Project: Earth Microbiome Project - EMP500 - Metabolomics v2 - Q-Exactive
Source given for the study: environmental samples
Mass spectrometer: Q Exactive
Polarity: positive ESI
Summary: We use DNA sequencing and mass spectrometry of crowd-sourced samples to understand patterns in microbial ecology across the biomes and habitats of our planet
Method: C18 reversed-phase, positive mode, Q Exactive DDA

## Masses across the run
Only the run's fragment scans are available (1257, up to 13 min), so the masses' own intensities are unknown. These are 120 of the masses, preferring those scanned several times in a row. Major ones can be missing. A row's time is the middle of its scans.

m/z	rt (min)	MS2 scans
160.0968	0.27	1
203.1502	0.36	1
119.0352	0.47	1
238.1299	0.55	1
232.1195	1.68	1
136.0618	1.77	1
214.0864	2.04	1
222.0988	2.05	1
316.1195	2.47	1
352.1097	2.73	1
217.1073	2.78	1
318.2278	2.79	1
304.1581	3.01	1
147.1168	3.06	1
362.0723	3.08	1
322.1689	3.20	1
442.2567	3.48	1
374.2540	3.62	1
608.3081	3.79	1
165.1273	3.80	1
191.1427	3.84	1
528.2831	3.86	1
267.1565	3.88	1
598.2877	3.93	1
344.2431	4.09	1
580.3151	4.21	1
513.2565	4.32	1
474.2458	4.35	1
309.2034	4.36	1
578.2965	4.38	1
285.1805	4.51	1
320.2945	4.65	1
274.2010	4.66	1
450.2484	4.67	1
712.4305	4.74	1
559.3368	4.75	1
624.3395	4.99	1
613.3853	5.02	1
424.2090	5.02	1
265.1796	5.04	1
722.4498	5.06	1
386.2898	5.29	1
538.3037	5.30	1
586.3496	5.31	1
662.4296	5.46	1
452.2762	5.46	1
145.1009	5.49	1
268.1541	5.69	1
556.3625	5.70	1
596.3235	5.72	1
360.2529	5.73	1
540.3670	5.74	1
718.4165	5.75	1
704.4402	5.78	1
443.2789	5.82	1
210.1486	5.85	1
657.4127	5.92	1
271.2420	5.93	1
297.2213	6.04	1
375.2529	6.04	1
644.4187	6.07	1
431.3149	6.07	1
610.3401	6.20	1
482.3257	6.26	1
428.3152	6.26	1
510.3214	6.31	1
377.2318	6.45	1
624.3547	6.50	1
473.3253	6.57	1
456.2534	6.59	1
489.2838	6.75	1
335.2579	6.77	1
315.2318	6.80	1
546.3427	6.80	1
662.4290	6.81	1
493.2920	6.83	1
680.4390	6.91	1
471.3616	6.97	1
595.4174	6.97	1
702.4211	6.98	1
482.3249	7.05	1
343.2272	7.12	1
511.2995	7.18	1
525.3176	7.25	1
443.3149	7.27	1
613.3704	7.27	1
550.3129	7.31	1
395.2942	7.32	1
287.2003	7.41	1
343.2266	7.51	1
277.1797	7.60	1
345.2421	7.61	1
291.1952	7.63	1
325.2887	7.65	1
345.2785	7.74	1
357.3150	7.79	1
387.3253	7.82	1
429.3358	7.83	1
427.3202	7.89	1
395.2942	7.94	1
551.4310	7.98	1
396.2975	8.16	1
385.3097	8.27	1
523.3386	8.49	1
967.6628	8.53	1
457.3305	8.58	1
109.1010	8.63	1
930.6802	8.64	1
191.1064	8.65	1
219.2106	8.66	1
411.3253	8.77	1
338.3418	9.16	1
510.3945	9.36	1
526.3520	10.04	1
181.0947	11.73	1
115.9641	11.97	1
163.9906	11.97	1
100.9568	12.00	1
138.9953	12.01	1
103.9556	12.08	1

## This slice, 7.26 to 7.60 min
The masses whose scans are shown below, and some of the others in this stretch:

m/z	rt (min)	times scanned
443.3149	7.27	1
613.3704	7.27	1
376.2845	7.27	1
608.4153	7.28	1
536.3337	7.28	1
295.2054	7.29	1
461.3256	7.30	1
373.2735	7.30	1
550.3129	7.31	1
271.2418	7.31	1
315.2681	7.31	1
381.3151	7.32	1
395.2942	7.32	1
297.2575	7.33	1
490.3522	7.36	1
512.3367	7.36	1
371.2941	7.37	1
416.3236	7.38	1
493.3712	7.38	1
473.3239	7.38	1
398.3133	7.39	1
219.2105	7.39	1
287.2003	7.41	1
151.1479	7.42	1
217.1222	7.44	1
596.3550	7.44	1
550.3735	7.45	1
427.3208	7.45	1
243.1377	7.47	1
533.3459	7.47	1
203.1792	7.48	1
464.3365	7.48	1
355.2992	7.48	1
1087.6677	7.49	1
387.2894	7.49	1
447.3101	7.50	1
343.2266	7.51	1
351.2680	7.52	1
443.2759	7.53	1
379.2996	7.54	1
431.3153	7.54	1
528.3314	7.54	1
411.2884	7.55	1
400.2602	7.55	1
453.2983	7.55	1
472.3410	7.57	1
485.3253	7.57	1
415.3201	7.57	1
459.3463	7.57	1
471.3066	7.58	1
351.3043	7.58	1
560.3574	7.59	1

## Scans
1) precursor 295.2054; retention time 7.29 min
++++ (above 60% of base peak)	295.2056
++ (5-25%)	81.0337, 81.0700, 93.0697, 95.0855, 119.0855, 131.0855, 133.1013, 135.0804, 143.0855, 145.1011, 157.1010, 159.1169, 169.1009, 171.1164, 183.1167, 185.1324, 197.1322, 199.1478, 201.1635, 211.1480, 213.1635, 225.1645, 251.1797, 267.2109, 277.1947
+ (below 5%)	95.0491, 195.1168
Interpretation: Ion formula C21H27O+; adduct and structure open. Confidence 1.00.
Peak formulas, by exact mass: 295.2056: C21H27O+ precursor; 277.1947: C21H25+ (H2O lost); 267.2109: C20H27+ (CO lost); 251.1797: C19H23+ (C2H4O lost); 225.1645: C17H21+ (C4H6O lost); 213.1635: C16H21+ (C5H6O lost); 211.1480: C16H19+ (C5H8O lost); 201.1635: C15H21+ (C6H6O lost); 199.1478: C15H19+ (C6H8O lost); 197.1322: C15H17+ (C6H10O lost); 195.1168: C15H15+ (C6H12O lost); 185.1324: C14H17+ (C7H10O lost); 183.1167: C14H15+ (C7H12O lost); 171.1164: C13H15+ (C8H12O lost); 169.1009: C13H13+ (C8H14O lost); 159.1169: C12H15+ (C9H12O lost); 157.1010: C12H13+ (C9H14O lost); 145.1011: C11H13+ (C10H14O lost); 143.0855: C11H11+ (C10H16O lost); 135.0804: C9H11O+ (C12H16 lost); 131.0855: C10H11+ (C11H16O lost); 119.0855: C9H11+ (C12H16O lost); 95.0855: C7H11+; 95.0491: C6H7O+; 93.0697: C7H9+; 81.0700: C6H9+; 81.0337: C5H5O+

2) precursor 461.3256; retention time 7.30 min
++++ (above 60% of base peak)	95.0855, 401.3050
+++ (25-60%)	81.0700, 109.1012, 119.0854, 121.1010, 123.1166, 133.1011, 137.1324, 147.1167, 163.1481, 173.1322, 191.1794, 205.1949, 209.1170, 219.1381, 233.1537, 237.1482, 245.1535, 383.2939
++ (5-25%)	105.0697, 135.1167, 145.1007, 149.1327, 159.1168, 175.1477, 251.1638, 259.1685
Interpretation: Ion formula C28H45O5+; adduct and structure open. Confidence 1.00. Class: Prenol lipids.
Peak formulas, by exact mass: 401.3050: C26H41O3+ (C2H4O2 lost); 383.2939: C26H39O2+ (C2H6O3 lost); 259.1685: C17H23O2+; 251.1638: C15H23O3+; 245.1535: C16H21O2+; 237.1482: C14H21O3+; 233.1537: C15H21O2+; 219.1381: C14H19O2+; 209.1170: C12H17O3+; 205.1949: C15H25+; 191.1794: C14H23+; 175.1477: C13H19+; 173.1322: C13H17+; 163.1481: C12H19+; 159.1168: C12H15+; 149.1327: C11H17+; 147.1167: C11H15+; 145.1007: C11H13+; 137.1324: C10H17+; 119.0854: C9H11+; 109.1012: C8H13+; 105.0697: C8H9+; 95.0855: C7H11+; 81.0700: C6H9+

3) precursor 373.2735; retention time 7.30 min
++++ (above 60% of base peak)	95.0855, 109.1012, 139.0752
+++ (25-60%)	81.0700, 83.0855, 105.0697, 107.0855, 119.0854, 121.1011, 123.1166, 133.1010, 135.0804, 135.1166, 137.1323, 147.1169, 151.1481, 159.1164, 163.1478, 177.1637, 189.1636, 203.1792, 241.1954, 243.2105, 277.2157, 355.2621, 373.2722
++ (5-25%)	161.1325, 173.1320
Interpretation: Ion formula C24H37O3+; adduct and structure open. Confidence 0.99.
Peak formulas, by exact mass: 373.2722: C24H37O3+ precursor; 355.2621: C24H35O2+ (H2O lost); 277.2157: C18H29O2+ (C6H8O lost); 243.2105: C18H27+ (C6H10O3 lost); 241.1954: C18H25+ (C6H12O3 lost); 203.1792: C15H23+ (C9H14O3 lost); 189.1636: C14H21+ (C10H16O3 lost); 177.1637: C13H21+ (C11H16O3 lost); 173.1320: C13H17+; 163.1478: C12H19+; 161.1325: C12H17+; 159.1164: C12H15+; 151.1481: C11H19+; 147.1169: C11H15+; 139.0752: C8H11O2+; 137.1323: C10H17+; 135.0804: C9H11O+; 119.0854: C9H11+; 109.1012: C8H13+; 107.0855: C8H11+; 105.0697: C8H9+; 95.0855: C7H11+; 83.0855: C6H11+; 81.0700: C6H9+

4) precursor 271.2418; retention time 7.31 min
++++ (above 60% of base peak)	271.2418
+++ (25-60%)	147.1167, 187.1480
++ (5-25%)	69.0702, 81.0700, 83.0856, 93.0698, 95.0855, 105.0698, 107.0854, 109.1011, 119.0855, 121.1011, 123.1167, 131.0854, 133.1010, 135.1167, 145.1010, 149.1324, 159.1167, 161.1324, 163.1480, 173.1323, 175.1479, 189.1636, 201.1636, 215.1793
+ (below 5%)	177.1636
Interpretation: Ion formula C20H31+; adduct and structure open. Confidence 1.00.
Peak formulas, by exact mass: 271.2418: C20H31+ precursor; 215.1793: C16H23+ (C4H8 lost); 201.1636: C15H21+ (C5H10 lost); 189.1636: C14H21+ (C6H10 lost); 187.1480: C14H19+ (C6H12 lost); 177.1636: C13H21+ (C7H10 lost); 175.1479: C13H19+ (C7H12 lost); 173.1323: C13H17+ (C7H14 lost); 163.1480: C12H19+ (C8H12 lost); 161.1324: C12H17+ (C8H14 lost); 159.1167: C12H15+ (C8H16 lost); 149.1324: C11H17+ (C9H14 lost); 147.1167: C11H15+ (C9H16 lost); 145.1010: C11H13+ (C9H18 lost); 131.0854: C10H11+ (C10H20 lost); 119.0855: C9H11+ (C11H20 lost); 109.1011: C8H13+ (C12H18 lost); 107.0854: C8H11+ (C12H20 lost); 105.0698: C8H9+ (C12H22 lost); 95.0855: C7H11+ (C13H20 lost); 93.0698: C7H9+ (C13H22 lost); 83.0856: C6H11+ (C14H20 lost); 81.0700: C6H9+ (C14H22 lost); 69.0702: C5H9+

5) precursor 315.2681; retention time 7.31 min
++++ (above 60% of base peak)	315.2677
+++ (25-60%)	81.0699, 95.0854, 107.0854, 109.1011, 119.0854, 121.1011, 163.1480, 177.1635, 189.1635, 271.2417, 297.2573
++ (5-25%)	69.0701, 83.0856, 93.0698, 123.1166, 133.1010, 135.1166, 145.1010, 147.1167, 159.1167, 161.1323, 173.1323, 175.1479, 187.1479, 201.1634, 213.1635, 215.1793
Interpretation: Ion formula C22H35O+; adduct and structure open. Confidence 1.00. Class: Steroids and steroid derivatives.
Ranked candidates: Ganaxolone, CC(=O)C1CCC2C3CCC4CC(C)(O)CCC4(C)C3CCC12C as [M+H-H2O]+: 0.22; CC(=O)C1CCC2C3CC=C4CC(C)CCC4(C)C3CCC12C as [M+H]+: 0.19; CC(=O)C1CCC2C1(C)CCC1C3(C)CCC(O)CC3CCC12C as [M+H-H2O]+: 0.07; CC=C1CCC2C3CCC4CC(C)(O)CCC4(C)C3CC(O)C12C as [M+H-H2O]+: 0.07; CC(CO)C1CCC2C3CC=C4CC(O)CCC4(C)C3CCC12C as [M+H-H2O]+: 0.07; none of these: 0.38
Peak formulas, by exact mass: 315.2677: C22H35O+ precursor; 297.2573: C22H33+ (H2O lost); 271.2417: C20H31+ (C2H4O lost); 215.1793: C16H23+ (C6H12O lost); 213.1635: C16H21+ (C6H14O lost); 201.1634: C15H21+ (C7H14O lost); 189.1635: C14H21+ (C8H14O lost); 187.1479: C14H19+ (C8H16O lost); 177.1635: C13H21+ (C9H14O lost); 175.1479: C13H19+ (C9H16O lost); 173.1323: C13H17+ (C9H18O lost); 163.1480: C12H19+ (C10H16O lost); 161.1323: C12H17+ (C10H18O lost); 159.1167: C12H15+ (C10H20O lost); 147.1167: C11H15+ (C11H20O lost); 145.1010: C11H13+ (C11H22O lost); 119.0854: C9H11+ (C13H24O lost); 109.1011: C8H13+; 107.0854: C8H11+; 95.0854: C7H11+; 93.0698: C7H9+; 83.0856: C6H11+; 81.0699: C6H9+; 69.0701: C5H9+

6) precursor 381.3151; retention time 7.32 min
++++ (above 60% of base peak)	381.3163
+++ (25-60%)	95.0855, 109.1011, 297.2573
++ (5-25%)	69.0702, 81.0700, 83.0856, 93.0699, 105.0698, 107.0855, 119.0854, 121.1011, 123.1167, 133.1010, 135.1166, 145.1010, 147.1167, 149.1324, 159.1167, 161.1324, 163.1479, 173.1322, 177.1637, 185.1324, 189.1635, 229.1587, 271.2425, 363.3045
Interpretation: Ion formula C27H41O+; adduct and structure open. Confidence 1.00.
Peak formulas, by exact mass: 381.3163: C27H41O+ precursor; 363.3045: C27H39+ (H2O lost); 297.2573: C22H33+ (C5H8O lost); 271.2425: C20H31+ (C7H10O lost); 229.1587: C16H21O+ (C11H20 lost); 189.1635: C14H21+ (C13H20O lost); 185.1324: C14H17+ (C13H24O lost); 177.1637: C13H21+; 173.1322: C13H17+; 163.1479: C12H19+; 161.1324: C12H17+; 159.1167: C12H15+; 149.1324: C11H17+; 147.1167: C11H15+; 145.1010: C11H13+; 119.0854: C9H11+; 109.1011: C8H13+; 107.0855: C8H11+; 105.0698: C8H9+; 95.0855: C7H11+; 93.0699: C7H9+; 83.0856: C6H11+; 81.0700: C6H9+; 69.0702: C5H9+

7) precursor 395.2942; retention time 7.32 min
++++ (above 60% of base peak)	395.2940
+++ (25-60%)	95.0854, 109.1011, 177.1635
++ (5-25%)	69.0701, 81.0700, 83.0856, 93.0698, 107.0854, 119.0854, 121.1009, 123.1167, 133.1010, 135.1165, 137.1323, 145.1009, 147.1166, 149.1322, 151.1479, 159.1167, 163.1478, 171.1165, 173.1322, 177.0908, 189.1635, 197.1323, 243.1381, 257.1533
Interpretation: Ion formula C27H39O2+; adduct and structure open. Confidence 0.99.
Peak formulas, by exact mass: 395.2940: C27H39O2+ precursor; 257.1533: C17H21O2+ (C10H18 lost); 243.1381: C16H19O2+ (C11H20 lost); 197.1323: C15H17+ (C12H22O2 lost); 189.1635: C14H21+; 177.1635: C13H21+; 177.0908: C11H13O2+; 173.1322: C13H17+; 171.1165: C13H15+; 163.1478: C12H19+; 159.1167: C12H15+; 151.1479: C11H19+; 149.1322: C11H17+; 147.1166: C11H15+; 145.1009: C11H13+; 137.1323: C10H17+; 119.0854: C9H11+; 109.1011: C8H13+; 107.0854: C8H11+; 95.0854: C7H11+; 93.0698: C7H9+; 83.0856: C6H11+; 81.0700: C6H9+; 69.0701: C5H9+

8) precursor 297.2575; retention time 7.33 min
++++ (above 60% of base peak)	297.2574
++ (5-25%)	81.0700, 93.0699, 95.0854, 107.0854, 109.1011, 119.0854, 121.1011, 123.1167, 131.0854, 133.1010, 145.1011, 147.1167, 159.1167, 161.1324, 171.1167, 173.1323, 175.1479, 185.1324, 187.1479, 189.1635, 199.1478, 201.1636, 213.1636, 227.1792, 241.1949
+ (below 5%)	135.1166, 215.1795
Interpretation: Ion formula C22H33+; adduct and structure open. Confidence 0.92.
Peak formulas, by exact mass: 297.2574: C22H33+ precursor; 241.1949: C18H25+ (C4H8 lost); 227.1792: C17H23+ (C5H10 lost); 215.1795: C16H23+ (C6H10 lost); 213.1636: C16H21+ (C6H12 lost); 201.1636: C15H21+ (C7H12 lost); 199.1478: C15H19+ (C7H14 lost); 189.1635: C14H21+ (C8H12 lost); 187.1479: C14H19+ (C8H14 lost); 185.1324: C14H17+ (C8H16 lost); 175.1479: C13H19+ (C9H14 lost); 173.1323: C13H17+ (C9H16 lost); 171.1167: C13H15+ (C9H18 lost); 161.1324: C12H17+ (C10H16 lost); 159.1167: C12H15+ (C10H18 lost); 147.1167: C11H15+ (C11H18 lost); 145.1011: C11H13+ (C11H20 lost); 131.0854: C10H11+ (C12H22 lost); 119.0854: C9H11+ (C13H22 lost); 109.1011: C8H13+ (C14H20 lost); 107.0854: C8H11+ (C14H22 lost); 95.0854: C7H11+; 93.0699: C7H9+; 81.0700: C6H9+

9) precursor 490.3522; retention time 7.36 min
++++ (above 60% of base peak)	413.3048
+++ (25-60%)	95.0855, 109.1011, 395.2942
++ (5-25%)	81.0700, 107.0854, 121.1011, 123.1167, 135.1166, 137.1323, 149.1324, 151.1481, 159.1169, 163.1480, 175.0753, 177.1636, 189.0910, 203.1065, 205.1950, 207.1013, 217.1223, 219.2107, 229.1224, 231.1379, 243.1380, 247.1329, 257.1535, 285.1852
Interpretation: Ion formula C29H48NO5+; adduct and structure open. Confidence 1.00. Class: Prenol lipids.
Peak formulas, by exact mass: 413.3048: C27H41O3+ (C2H7NO2 lost); 395.2942: C27H39O2+; 285.1852: C19H25O2+; 257.1535: C17H21O2+; 247.1329: C15H19O3+; 243.1380: C16H19O2+; 231.1379: C15H19O2+; 229.1224: C15H17O2+; 219.2107: C16H27+; 217.1223: C14H17O2+; 207.1013: C12H15O3+; 205.1950: C15H25+; 203.1065: C13H15O2+; 189.0910: C12H13O2+; 177.1636: C13H21+; 175.0753: C11H11O2+; 163.1480: C12H19+; 159.1169: C12H15+; 151.1481: C11H19+; 149.1324: C11H17+; 137.1323: C10H17+; 109.1011: C8H13+; 107.0854: C8H11+; 95.0855: C7H11+; 81.0700: C6H9+

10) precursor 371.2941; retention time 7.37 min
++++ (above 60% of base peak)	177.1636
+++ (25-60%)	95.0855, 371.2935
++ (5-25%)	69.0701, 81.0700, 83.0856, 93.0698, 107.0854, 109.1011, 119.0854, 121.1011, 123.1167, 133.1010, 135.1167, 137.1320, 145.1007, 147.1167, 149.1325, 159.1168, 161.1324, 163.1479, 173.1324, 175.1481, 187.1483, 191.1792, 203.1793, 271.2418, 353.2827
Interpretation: Ion formula C25H39O2+; adduct and structure open. Confidence 1.00. Class: Prenol lipids.
Peak formulas, by exact mass: 371.2935: C25H39O2+ precursor; 353.2827: C25H37O+ (H2O lost); 271.2418: C20H31+ (C5H8O2 lost); 203.1793: C15H23+ (C10H16O2 lost); 191.1792: C14H23+ (C11H16O2 lost); 187.1483: C14H19+ (C11H20O2 lost); 177.1636: C13H21+ (C12H18O2 lost); 175.1481: C13H19+ (C12H20O2 lost); 173.1324: C13H17+ (C12H22O2 lost); 163.1479: C12H19+; 161.1324: C12H17+; 159.1168: C12H15+; 149.1325: C11H17+; 147.1167: C11H15+; 145.1007: C11H13+; 137.1320: C10H17+; 119.0854: C9H11+; 109.1011: C8H13+; 107.0854: C8H11+; 95.0855: C7H11+; 93.0698: C7H9+; 83.0856: C6H11+; 81.0700: C6H9+; 69.0701: C5H9+

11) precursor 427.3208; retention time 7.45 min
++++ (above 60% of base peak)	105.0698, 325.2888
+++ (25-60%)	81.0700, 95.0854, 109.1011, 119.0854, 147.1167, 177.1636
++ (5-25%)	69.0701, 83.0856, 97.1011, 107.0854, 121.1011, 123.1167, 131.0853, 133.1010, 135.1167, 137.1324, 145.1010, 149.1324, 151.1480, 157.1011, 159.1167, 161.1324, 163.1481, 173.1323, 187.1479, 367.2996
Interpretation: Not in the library, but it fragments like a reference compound (C=C(C)C1CCC2(COC(C)=O)CCC3(C)C(CCC4C5(C)CCC(=O)C(C)(C)C5CCC43C)C12) offset by -56.0626 = -C4H8. Likely C28H42O3, observed as [M+H]+. Treat the relationship as a lead only.
Peak formulas, by exact mass: 367.2996: C26H39O+ (C2H4O2 lost); 187.1479: C14H19+; 177.1636: C13H21+; 173.1323: C13H17+; 163.1481: C12H19+; 161.1324: C12H17+; 159.1167: C12H15+; 149.1324: C11H17+; 147.1167: C11H15+; 145.1010: C11H13+; 137.1324: C10H17+; 131.0853: C10H11+; 119.0854: C9H11+; 109.1011: C8H13+; 107.0854: C8H11+; 105.0698: C8H9+; 95.0854: C7H11+; 83.0856: C6H11+; 81.0700: C6H9+; 69.0701: C5H9+

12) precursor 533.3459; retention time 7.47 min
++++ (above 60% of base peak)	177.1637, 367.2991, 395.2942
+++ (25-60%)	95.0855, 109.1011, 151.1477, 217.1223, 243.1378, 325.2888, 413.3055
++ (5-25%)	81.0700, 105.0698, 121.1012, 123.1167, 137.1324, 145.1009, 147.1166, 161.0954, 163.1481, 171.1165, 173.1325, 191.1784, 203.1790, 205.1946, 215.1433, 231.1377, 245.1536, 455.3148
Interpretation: Likely formula C31H48O7 ([M+H]+, ion C31H49O7+). Confidence 0.95.
Peak formulas, by exact mass: 455.3148: C29H43O4+ (C2H6O3 lost); 413.3055: C27H41O3+ (C4H8O4 lost); 395.2942: C27H39O2+ (C4H10O5 lost); 367.2991: C26H39O+ (C5H10O6 lost); 325.2888: C24H37+; 245.1536: C16H21O2+; 243.1378: C16H19O2+; 231.1377: C15H19O2+; 217.1223: C14H17O2+; 215.1433: C15H19O+; 205.1946: C15H25+; 203.1790: C15H23+; 191.1784: C14H23+; 177.1637: C13H21+; 173.1325: C13H17+; 171.1165: C13H15+; 163.1481: C12H19+; 161.0954: C11H13O+; 151.1477: C11H19+; 147.1166: C11H15+; 145.1009: C11H13+; 137.1324: C10H17+; 109.1011: C8H13+; 105.0698: C8H9+; 95.0855: C7H11+; 81.0700: C6H9+

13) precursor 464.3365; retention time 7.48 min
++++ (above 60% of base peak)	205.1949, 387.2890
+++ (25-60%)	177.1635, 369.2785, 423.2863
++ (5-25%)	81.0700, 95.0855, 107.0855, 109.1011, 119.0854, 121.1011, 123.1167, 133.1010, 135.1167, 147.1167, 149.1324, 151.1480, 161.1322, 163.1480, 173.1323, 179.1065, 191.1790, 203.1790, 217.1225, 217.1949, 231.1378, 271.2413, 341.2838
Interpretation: Likely formula C27H42O5 ([M+NH4]+, ion C27H46NO5+). Confidence 0.99. Class: Prenol lipids.
Peak formulas, by exact mass: 387.2890: C25H39O3+ (C2H7NO2 lost); 369.2785: C25H37O2+; 341.2838: C24H37O+ (C3H9NO4 lost); 271.2413: C20H31+ (C7H15NO5 lost); 231.1378: C15H19O2+; 217.1949: C16H25+; 217.1225: C14H17O2+; 205.1949: C15H25+; 203.1790: C15H23+; 191.1790: C14H23+; 179.1065: C11H15O2+; 177.1635: C13H21+; 173.1323: C13H17+; 163.1480: C12H19+; 161.1322: C12H17+; 151.1480: C11H19+; 149.1324: C11H17+; 147.1167: C11H15+; 119.0854: C9H11+; 109.1011: C8H13+; 107.0855: C8H11+; 95.0855: C7H11+; 81.0700: C6H9+

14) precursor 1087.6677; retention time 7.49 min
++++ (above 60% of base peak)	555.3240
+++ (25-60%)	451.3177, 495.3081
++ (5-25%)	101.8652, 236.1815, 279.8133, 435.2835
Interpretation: Comes out with scan 12, and the two masses fit one molecule, C31H48O7, as [M+H]+ there and [2M+Na]+ here. The ion is then C62H96NaO14+.

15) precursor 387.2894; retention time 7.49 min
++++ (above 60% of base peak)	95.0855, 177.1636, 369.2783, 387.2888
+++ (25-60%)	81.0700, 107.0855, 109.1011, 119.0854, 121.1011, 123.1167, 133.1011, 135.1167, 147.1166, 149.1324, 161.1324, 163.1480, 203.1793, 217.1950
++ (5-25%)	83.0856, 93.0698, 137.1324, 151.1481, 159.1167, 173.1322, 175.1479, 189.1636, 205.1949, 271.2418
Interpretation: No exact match. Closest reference: Obeticholic acid, CCC1C(O)C2C3CCC(C(C)CCC(=O)O)C3(C)CCC2C2(C)CCC(O)CC12 ([M+H-H2O]+ 403.3207), shifted by -16.0313 (-CH4). That gives C25H39O3+. The scaffold is a hypothesis.
Peak formulas, by exact mass: 387.2888: C25H39O3+ precursor; 217.1950: C16H25+ (C9H14O3 lost); 203.1793: C15H23+ (C10H16O3 lost); 189.1636: C14H21+ (C11H18O3 lost); 177.1636: C13H21+; 175.1479: C13H19+; 173.1322: C13H17+; 163.1480: C12H19+; 161.1324: C12H17+; 159.1167: C12H15+; 149.1324: C11H17+; 147.1166: C11H15+; 137.1324: C10H17+; 119.0854: C9H11+; 109.1011: C8H13+; 107.0855: C8H11+; 95.0855: C7H11+; 93.0698: C7H9+; 83.0856: C6H11+; 81.0700: C6H9+

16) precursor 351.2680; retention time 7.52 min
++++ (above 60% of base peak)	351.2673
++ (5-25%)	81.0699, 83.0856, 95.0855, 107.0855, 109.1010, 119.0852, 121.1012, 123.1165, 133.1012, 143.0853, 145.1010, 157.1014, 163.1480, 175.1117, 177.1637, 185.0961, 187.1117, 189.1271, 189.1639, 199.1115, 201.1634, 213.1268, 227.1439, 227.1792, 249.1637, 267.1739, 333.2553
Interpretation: Ion formula C25H35O+; adduct and structure open. Confidence 1.00.
Peak formulas, by exact mass: 351.2673: C25H35O+ precursor; 267.1739: C19H23O+ (C6H12 lost); 249.1637: C19H21+ (C6H14O lost); 227.1792: C17H23+ (C8H12O lost); 227.1439: C16H19O+ (C9H16 lost); 213.1268: C15H17O+ (C10H18 lost); 201.1634: C15H21+ (C10H14O lost); 199.1115: C14H15O+ (C11H20 lost); 189.1639: C14H21+ (C11H14O lost); 189.1271: C13H17O+ (C12H18 lost); 187.1117: C13H15O+ (C12H20 lost); 185.0961: C13H13O+ (C12H22 lost); 177.1637: C13H21+ (C12H14O lost); 175.1117: C12H15O+ (C13H20 lost); 163.1480: C12H19+ (C13H16O lost); 157.1014: C12H13+ (C13H22O lost); 145.1010: C11H13+; 143.0853: C11H11+; 119.0852: C9H11+; 109.1010: C8H13+; 107.0855: C8H11+; 95.0855: C7H11+; 83.0856: C6H11+; 81.0699: C6H9+

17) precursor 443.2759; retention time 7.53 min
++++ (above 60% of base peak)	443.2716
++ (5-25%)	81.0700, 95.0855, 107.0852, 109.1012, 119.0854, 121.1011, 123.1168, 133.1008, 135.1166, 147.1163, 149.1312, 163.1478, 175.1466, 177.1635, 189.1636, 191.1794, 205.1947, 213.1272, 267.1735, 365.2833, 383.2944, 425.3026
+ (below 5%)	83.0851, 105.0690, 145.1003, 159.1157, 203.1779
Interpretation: Small ions: 163.1478 C12H19+, 147.1163 C11H15+, 119.0854 C9H11+, 109.1012 C8H13+, 107.0852 C8H11+, 95.0855 C7H11+, 83.0851 C6H11+, 81.0700 C6H9+.

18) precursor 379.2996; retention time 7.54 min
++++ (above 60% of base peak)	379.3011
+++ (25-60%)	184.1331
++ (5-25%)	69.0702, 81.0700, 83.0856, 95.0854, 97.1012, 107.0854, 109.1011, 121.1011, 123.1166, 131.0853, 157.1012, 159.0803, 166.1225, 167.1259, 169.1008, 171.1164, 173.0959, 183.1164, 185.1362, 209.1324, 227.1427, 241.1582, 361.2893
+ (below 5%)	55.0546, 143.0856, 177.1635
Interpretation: Tentative composition C27H39O+. Confidence 0.79.
Peak formulas, by exact mass: 379.3011: C27H39O+ precursor; 361.2893: C27H37+ (H2O lost); 241.1582: C17H21O+ (C10H18 lost); 227.1427: C16H19O+ (C11H20 lost); 209.1324: C16H17+ (C11H22O lost); 183.1164: C14H15+ (C13H24O lost); 177.1635: C13H21+; 173.0959: C12H13O+; 171.1164: C13H15+; 169.1008: C13H13+; 159.0803: C11H11O+; 157.1012: C12H13+; 143.0856: C11H11+; 131.0853: C10H11+; 109.1011: C8H13+; 107.0854: C8H11+; 97.1012: C7H13+; 95.0854: C7H11+; 83.0856: C6H11+; 81.0700: C6H9+; 69.0702: C5H9+; 55.0546: C4H7+

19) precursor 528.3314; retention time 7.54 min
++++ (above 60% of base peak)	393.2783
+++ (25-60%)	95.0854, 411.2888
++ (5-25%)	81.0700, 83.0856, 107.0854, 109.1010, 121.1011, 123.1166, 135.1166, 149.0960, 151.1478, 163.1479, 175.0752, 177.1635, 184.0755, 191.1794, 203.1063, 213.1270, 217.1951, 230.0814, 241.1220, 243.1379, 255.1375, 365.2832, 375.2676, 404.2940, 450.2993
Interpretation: Likely formula C31H45NO6 ([M+H]+, ion C31H46NO6+). Confidence 0.88.
Peak formulas, by exact mass: 450.2993: C29H40NO3+ (C2H6O3 lost); 411.2888: C27H39O3+ (C4H7NO3 lost); 404.2940: C28H38NO+ (C3H8O5 lost); 393.2783: C27H37O2+ (C4H9NO4 lost); 375.2676: C27H35O+ (C4H11NO5 lost); 365.2832: C26H37O+ (C5H9NO5 lost); 255.1375: C17H19O2+; 243.1379: C16H19O2+; 241.1220: C16H17O2+; 230.0814: C13H12NO3+; 217.1951: C16H25+; 213.1270: C15H17O+; 203.1063: C13H15O2+; 191.1794: C14H23+; 184.0755: C12H10NO+; 177.1635: C13H21+; 175.0752: C11H11O2+; 163.1479: C12H19+; 151.1478: C11H19+; 149.0960: C10H13O+; 109.1010: C8H13+; 107.0854: C8H11+; 95.0854: C7H11+; 83.0856: C6H11+; 81.0700: C6H9+

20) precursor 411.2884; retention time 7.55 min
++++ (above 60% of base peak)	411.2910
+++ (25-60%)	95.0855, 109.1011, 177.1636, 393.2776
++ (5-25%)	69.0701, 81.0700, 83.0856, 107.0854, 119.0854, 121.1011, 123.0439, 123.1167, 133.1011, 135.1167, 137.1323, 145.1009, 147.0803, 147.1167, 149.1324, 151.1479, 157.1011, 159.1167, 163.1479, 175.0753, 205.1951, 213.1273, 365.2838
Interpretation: Tentative composition C27H39O3+. This scan alone may not settle the call. Confidence 0.75.
Peak formulas, by exact mass: 411.2910: C27H39O3+ precursor; 393.2776: C27H37O2+ (H2O lost); 365.2838: C26H37O+ (CH2O2 lost); 213.1273: C15H17O+ (C12H22O2 lost); 205.1951: C15H25+; 177.1636: C13H21+; 175.0753: C11H11O2+; 163.1479: C12H19+; 159.1167: C12H15+; 157.1011: C12H13+; 151.1479: C11H19+; 149.1324: C11H17+; 147.1167: C11H15+; 147.0803: C10H11O+; 145.1009: C11H13+; 137.1323: C10H17+; 123.0439: C7H7O2+; 119.0854: C9H11+; 109.1011: C8H13+; 107.0854: C8H11+; 95.0855: C7H11+; 83.0856: C6H11+; 81.0700: C6H9+; 69.0701: C5H9+

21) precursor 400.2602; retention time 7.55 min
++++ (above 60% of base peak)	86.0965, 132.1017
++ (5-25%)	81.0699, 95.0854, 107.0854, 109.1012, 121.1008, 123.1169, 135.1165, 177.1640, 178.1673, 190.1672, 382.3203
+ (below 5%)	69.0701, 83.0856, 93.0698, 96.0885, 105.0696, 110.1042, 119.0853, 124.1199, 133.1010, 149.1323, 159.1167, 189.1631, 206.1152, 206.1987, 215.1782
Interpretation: Tentative composition C26H35NNaO+. Another ion of the same compound would help confirm this. Confidence 0.69.
Peak formulas, by exact mass: 189.1631: C14H21+; 177.1640: C13H21+; 109.1012: C8H13+; 107.0854: C8H11+; 95.0854: C7H11+; 93.0698: C7H9+; 86.0965: C5H12N+; 83.0856: C6H11+; 81.0699: C6H9+

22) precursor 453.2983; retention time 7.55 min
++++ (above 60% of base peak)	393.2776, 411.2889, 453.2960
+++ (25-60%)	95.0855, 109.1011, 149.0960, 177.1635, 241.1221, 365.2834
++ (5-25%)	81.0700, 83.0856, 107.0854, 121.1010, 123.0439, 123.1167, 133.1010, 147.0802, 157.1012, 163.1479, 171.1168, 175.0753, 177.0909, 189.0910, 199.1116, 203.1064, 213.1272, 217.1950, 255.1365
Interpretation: Tentative composition C27H42NaO4+. Another ion of the same compound would help confirm this. Confidence 0.68.
Peak formulas, by exact mass: 453.2960: C27H42NaO4+ precursor; 411.2889: C27H39O3+; 365.2834: C26H37O+; 255.1365: C15H20NaO2+ (C12H22O2 lost); 241.1221: C16H17O2+; 217.1950: C16H25+; 213.1272: C15H17O+; 203.1064: C13H15O2+; 199.1116: C14H15O+; 189.0910: C12H13O2+; 177.1635: C13H21+; 177.0909: C11H13O2+; 175.0753: C11H11O2+; 171.1168: C13H15+; 163.1479: C12H19+; 157.1012: C12H13+; 149.0960: C10H13O+; 147.0802: C10H11O+; 123.0439: C7H7O2+; 109.1011: C8H13+; 107.0854: C8H11+; 95.0855: C7H11+; 83.0856: C6H11+; 81.0700: C6H9+

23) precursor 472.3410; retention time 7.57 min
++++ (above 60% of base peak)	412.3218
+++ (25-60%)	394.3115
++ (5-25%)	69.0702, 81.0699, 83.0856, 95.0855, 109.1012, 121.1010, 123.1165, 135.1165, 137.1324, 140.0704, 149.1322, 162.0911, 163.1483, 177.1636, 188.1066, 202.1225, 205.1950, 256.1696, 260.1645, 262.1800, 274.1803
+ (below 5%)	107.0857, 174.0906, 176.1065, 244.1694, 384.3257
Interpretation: Ranked ion formulas (unconfirmed): C29H46NO4+ 0.84. If C29H46NO4+: assigned ions: 412.3218 C27H42NO2+, 394.3115 C27H40NO+, 384.3257 C26H42NO+, 274.1803 C17H24NO2+, 262.1800 C16H24NO2+, 260.1645 C16H22NO2+, 256.1696 C17H22NO+, 244.1694 C16H22NO+, 205.1950 C15H25+, 202.1225 C13H16NO+, 188.1066 C12H14NO+, 177.1636 C13H21+, 176.1065 C11H14NO+, 174.0906 C11H12NO+, 163.1483 C12H19+, 162.0911 C10H12NO+, 149.1322 C11H17+, 140.0704 C7H10NO2+, 137.1324 C10H17+, 109.1012 C8H13+, 107.0857 C8H11+, 95.0855 C7H11+, 83.0856 C6H11+, 81.0699 C6H9+, 69.0702 C5H9+.

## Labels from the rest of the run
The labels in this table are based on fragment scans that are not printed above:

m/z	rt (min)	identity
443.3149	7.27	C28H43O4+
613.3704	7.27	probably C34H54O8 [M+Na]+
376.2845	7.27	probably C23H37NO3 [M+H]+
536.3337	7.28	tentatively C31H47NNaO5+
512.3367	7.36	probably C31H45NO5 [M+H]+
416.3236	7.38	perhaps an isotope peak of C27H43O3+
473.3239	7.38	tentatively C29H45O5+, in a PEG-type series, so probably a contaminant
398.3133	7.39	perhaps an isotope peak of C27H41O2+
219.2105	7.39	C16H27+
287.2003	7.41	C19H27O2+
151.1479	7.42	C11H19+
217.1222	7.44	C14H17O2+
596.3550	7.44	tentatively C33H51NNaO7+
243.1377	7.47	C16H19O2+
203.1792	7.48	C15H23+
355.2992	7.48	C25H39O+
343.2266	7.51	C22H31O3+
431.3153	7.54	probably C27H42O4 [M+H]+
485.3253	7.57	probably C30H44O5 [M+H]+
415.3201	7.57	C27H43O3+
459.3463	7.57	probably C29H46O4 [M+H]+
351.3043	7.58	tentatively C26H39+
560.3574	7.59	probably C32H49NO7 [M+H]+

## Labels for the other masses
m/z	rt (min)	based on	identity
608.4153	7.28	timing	probably [M+NH4]+ of the molecule that gives 613.3704 (C34H54O8)
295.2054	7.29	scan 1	C21H27O+
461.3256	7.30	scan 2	C28H45O5+
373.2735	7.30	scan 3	C24H37O3+
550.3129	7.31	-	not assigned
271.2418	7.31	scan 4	C20H31+
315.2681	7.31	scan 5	C22H35O+
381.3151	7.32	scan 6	C27H41O+
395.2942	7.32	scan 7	C27H39O2+
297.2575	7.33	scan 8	C22H33+
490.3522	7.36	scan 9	C29H48NO5+
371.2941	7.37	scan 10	C25H39O2+
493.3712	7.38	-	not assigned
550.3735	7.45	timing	probably [M+NH4]+ of the molecule that gives 533.3459 (C31H48O7)
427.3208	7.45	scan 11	probably C28H42O3 [M+H]+
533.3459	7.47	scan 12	probably C31H48O7 [M+H]+
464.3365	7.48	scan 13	probably C27H42O5 [M+NH4]+
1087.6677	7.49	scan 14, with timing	probably [2M+Na]+ of the molecule that gives 533.3459 (C31H48O7)
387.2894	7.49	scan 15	C25H39O3+
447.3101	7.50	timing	probably [M+H]+ of the molecule that gives 464.3365 (C27H42O5)
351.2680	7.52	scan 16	C25H35O+
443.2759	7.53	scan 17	not assigned
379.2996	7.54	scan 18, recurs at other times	tentatively C27H39O+ (perhaps background, or a peak's tail)
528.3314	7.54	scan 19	probably C31H45NO6 [M+H]+
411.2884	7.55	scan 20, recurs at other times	tentatively C27H39O3+ (perhaps background, or a peak's tail)
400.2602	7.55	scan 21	tentatively C26H35NNaO+
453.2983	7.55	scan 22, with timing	probably [M+Na]+ of the molecule that gives 431.3153 (C27H42O4)
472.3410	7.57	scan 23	not assigned
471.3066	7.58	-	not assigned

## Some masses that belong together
- At 7.27 min, 2 masses probably come from one molecule, C34H54O8: 613.3704 [M+Na]+ and 608.4153 [M+NH4]+.
- At 7.47 min, 3 masses probably come from one molecule, C31H48O7: 533.3459 [M+H]+, 550.3735 [M+NH4]+ and 1087.6677 [2M+Na]+.
- At 7.48 min, 2 masses probably come from one molecule, C27H42O5: 464.3365 [M+NH4]+ and 447.3101 [M+H]+.
- At 7.54 min, 2 masses probably come from one molecule, C27H42O4: 431.3153 [M+H]+ and 453.2983 [M+Na]+.